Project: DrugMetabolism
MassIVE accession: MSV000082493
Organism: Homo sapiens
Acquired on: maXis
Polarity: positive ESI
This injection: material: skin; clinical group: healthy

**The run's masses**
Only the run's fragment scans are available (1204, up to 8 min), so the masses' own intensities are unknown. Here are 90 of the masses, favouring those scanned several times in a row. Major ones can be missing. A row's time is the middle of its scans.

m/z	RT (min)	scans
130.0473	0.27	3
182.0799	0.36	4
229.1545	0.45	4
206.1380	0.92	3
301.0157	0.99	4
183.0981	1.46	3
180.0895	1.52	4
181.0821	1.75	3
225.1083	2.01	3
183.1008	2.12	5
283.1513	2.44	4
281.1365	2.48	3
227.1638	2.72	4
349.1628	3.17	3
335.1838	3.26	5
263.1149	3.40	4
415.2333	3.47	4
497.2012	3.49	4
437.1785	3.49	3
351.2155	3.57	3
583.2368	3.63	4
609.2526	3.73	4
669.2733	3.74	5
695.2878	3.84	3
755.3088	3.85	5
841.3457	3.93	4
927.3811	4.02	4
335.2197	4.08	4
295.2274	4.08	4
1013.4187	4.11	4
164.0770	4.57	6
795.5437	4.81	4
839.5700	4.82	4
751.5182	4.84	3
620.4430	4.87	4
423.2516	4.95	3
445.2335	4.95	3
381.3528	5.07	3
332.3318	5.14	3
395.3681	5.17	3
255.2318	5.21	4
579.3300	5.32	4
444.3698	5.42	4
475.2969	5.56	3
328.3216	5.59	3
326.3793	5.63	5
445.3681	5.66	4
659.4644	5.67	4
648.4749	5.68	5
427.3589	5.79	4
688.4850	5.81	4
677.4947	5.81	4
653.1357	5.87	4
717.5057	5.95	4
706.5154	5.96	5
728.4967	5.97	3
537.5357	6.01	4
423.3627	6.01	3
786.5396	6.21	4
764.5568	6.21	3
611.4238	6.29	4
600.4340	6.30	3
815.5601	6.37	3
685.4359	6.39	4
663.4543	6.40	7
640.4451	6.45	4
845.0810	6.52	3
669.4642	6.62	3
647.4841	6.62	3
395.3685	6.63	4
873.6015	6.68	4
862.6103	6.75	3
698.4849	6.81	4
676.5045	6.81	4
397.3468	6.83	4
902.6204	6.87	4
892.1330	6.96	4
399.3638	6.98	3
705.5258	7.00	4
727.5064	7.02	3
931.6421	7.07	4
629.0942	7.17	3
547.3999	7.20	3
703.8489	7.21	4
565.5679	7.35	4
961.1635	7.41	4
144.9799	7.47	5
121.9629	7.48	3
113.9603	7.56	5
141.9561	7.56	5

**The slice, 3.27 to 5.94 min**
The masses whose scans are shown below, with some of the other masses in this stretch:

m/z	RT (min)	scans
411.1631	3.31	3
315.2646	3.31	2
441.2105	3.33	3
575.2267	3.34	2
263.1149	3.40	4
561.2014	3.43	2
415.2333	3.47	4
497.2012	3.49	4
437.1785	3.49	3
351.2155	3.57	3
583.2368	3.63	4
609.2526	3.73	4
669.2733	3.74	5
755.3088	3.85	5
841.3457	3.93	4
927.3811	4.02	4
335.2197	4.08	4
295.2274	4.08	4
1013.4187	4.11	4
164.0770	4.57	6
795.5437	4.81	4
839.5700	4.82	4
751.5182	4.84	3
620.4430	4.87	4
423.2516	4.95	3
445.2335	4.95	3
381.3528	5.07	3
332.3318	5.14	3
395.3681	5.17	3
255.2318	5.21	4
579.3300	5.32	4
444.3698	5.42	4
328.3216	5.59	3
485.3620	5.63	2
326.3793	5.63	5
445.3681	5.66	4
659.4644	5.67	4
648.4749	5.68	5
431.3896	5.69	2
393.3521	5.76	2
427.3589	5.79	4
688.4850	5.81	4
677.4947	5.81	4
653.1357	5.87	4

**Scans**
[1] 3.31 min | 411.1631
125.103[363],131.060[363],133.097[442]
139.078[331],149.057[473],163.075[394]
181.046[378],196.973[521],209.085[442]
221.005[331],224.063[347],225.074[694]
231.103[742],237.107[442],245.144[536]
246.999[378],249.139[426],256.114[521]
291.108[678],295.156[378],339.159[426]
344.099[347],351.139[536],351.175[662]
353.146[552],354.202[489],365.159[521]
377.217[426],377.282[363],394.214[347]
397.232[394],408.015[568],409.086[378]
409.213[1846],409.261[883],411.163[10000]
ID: Tentative composition C18H28NaO9+. This scan alone may not settle the call.

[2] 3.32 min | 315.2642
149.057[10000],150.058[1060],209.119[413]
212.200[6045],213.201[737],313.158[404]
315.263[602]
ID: Ion formula C17H35N2O3+; adduct and structure open. This scan alone may not settle the call. Some main peaks are unassigned, so the spectrum may be mixed.

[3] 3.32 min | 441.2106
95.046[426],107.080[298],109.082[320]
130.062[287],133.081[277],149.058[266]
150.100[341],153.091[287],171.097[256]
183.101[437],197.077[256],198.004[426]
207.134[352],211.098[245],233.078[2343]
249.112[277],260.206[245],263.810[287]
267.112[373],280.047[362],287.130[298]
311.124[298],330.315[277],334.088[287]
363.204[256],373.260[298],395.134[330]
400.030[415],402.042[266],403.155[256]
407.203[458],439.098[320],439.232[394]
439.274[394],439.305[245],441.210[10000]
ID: Ion formula C20H34NaO9+; adduct and structure open. This scan alone may not settle the call.

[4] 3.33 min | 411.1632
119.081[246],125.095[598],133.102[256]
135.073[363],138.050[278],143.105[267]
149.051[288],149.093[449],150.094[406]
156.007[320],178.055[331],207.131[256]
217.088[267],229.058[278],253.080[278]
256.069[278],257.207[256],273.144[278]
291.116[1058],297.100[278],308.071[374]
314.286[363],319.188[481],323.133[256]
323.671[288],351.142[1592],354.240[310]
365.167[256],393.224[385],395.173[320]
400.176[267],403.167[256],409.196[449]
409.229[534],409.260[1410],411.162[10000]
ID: Tentative composition C18H28NaO9+. This scan alone may not settle the call.

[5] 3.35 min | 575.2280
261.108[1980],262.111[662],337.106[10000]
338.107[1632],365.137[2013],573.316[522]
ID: Tentative composition C31H36NaO9+.
Fragment ions: 261.108 C13H18NaO4+

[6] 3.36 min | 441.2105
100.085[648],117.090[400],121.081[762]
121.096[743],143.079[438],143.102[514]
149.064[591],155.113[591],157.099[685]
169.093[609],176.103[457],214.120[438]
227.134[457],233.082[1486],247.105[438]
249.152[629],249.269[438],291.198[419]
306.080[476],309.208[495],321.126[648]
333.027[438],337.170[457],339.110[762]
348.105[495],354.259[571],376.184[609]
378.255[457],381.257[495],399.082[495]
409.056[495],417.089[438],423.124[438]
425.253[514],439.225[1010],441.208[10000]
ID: Ion formula C20H34NaO9+; adduct and structure open. This scan alone may not settle the call.

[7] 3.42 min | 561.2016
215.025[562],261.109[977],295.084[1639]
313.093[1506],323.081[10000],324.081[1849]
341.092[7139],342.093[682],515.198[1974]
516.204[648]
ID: Tentative composition C29H29F4N2O5+. This scan alone may not settle the call.
Fragment ions: 515.198 C28H27F4N2O3+ (loss of CH2O2)

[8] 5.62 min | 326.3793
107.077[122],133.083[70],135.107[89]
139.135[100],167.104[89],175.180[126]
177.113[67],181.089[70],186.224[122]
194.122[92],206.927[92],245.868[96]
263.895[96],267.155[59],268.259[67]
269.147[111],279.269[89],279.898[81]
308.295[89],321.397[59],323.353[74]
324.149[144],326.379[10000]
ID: Tentative composition C22H48N+. This scan alone may not settle the call.

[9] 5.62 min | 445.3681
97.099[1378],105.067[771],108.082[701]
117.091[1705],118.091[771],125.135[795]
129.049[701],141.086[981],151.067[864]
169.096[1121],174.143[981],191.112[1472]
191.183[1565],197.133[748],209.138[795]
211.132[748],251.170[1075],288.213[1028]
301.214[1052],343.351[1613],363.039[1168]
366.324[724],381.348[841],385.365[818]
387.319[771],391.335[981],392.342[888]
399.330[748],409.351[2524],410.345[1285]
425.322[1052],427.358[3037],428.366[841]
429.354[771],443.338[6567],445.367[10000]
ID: Tentative composition C29H49O3+.

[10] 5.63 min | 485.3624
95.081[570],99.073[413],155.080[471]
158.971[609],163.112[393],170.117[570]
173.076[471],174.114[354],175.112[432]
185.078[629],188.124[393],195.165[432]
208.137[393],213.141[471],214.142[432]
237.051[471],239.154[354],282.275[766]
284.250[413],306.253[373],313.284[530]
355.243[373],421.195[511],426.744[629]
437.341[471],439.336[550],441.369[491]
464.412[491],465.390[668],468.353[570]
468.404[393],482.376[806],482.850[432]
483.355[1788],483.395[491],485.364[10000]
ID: Tentative composition C29H50NaO4+. Another ion of the same compound would help confirm this.

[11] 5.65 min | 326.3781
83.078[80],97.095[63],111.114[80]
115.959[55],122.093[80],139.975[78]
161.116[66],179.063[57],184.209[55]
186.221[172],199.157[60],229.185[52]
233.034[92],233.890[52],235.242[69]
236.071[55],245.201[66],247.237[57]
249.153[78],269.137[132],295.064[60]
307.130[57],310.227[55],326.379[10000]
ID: [M]+ of C22H48N; a weak lead is Didecyl-dimethylammonium, CCCCCCCCCC[N+](C)(C)CCCCCCCCCC or something close to it.

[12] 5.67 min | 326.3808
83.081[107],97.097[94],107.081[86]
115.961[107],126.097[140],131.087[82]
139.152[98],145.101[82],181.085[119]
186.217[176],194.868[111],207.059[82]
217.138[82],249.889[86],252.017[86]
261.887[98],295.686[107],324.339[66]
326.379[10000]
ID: Tentative composition C22H48N+. This scan alone may not settle the call.

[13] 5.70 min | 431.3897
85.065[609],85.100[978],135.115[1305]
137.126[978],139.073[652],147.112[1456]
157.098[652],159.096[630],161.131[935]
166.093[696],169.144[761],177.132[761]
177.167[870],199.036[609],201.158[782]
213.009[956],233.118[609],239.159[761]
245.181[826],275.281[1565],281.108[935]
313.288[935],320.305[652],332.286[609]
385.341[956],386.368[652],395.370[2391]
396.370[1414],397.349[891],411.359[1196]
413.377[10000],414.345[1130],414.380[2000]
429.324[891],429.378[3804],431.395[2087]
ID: Tentative composition C29H51O2+.

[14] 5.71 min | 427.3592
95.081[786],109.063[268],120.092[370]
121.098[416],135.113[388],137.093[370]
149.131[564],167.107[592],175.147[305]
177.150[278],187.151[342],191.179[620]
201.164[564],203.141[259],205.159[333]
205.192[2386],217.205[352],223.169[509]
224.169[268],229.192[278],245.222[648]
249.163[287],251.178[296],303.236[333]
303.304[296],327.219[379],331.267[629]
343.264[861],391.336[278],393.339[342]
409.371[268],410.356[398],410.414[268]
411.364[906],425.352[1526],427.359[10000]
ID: Tentative composition C29H47O2+. This scan alone may not settle the call.

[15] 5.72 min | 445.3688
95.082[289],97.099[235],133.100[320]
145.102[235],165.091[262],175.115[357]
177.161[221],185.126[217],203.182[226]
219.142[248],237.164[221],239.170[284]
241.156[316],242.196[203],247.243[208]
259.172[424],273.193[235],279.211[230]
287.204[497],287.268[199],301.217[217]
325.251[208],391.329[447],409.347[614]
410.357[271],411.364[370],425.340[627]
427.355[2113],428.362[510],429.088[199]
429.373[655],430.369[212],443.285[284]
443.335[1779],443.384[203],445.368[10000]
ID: Tentative composition C29H49O3+.

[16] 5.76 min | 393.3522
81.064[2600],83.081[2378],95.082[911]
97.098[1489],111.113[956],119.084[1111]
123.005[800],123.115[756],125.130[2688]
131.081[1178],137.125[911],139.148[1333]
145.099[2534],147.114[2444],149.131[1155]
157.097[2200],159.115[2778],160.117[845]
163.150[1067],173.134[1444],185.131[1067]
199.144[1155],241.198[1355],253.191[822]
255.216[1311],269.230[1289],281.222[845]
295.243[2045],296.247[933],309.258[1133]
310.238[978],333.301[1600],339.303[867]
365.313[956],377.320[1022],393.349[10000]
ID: Tentative composition C29H45+.

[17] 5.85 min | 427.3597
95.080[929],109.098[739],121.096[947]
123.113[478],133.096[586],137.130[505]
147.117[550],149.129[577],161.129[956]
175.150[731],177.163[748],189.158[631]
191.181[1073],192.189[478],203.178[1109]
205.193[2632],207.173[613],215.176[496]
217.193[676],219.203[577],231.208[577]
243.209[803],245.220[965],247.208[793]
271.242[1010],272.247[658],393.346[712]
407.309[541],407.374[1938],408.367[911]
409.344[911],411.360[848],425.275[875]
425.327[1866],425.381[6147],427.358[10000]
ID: Tentative composition C29H47O2+.

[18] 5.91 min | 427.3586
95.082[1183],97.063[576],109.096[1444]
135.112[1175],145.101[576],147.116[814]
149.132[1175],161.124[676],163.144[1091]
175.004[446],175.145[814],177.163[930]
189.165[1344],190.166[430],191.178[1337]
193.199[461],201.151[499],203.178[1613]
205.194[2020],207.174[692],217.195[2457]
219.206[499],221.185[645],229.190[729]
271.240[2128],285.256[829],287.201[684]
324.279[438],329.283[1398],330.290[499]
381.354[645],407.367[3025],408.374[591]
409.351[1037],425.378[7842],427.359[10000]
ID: Likely formula C29H46O2 ([M+H]+, ion C29H47O2+).

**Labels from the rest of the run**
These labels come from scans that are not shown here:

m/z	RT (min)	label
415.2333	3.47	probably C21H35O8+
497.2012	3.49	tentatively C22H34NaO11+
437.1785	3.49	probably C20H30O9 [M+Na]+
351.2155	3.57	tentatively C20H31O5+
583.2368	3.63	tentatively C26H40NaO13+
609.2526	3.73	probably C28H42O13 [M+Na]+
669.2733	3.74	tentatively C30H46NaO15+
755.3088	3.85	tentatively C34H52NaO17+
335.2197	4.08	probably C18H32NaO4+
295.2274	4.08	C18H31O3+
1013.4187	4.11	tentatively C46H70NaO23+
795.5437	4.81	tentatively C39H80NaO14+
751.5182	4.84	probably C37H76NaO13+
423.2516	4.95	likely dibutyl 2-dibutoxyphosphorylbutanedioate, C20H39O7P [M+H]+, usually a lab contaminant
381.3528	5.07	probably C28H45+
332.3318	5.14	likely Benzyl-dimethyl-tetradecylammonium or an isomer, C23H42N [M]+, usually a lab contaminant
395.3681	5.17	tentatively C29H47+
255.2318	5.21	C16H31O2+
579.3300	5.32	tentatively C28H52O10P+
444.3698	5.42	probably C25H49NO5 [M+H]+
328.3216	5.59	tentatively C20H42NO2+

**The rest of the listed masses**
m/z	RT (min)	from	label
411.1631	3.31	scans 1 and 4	tentatively C18H28NaO9+
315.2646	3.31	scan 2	probably C17H35N2O3+ (the spectrum may be mixed)
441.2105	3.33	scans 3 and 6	probably C20H34NaO9+
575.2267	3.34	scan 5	tentatively C31H36NaO9+
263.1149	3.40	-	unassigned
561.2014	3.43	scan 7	tentatively C29H29F4N2O5+
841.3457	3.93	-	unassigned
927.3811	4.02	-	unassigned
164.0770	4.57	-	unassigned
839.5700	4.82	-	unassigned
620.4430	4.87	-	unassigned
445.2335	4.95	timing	probably [M+Na]+ of the molecule that gives 423.2516 (likely dibutyl 2-dibutoxyphosphorylbutanedioate), usually a lab contaminant
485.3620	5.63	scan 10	tentatively C29H50NaO4+
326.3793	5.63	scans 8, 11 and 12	tentatively Didecyl-dimethylammonium or an isomer, C22H48N [M]+, usually a lab contaminant
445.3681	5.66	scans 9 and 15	tentatively C29H49O3+
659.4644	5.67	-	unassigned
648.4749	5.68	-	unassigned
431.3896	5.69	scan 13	tentatively C29H51O2+
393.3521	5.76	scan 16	tentatively C29H45+
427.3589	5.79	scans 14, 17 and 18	probably C29H46O2 [M+H]+
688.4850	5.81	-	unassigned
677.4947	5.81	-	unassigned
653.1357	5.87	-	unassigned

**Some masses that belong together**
- At 4.95 min, 2 masses probably come from one molecule, likely dibutyl 2-dibutoxyphosphorylbutanedioate (C20H39O7P), usually a lab contaminant: 423.2516 [M+H]+ and 445.2335 [M+Na]+.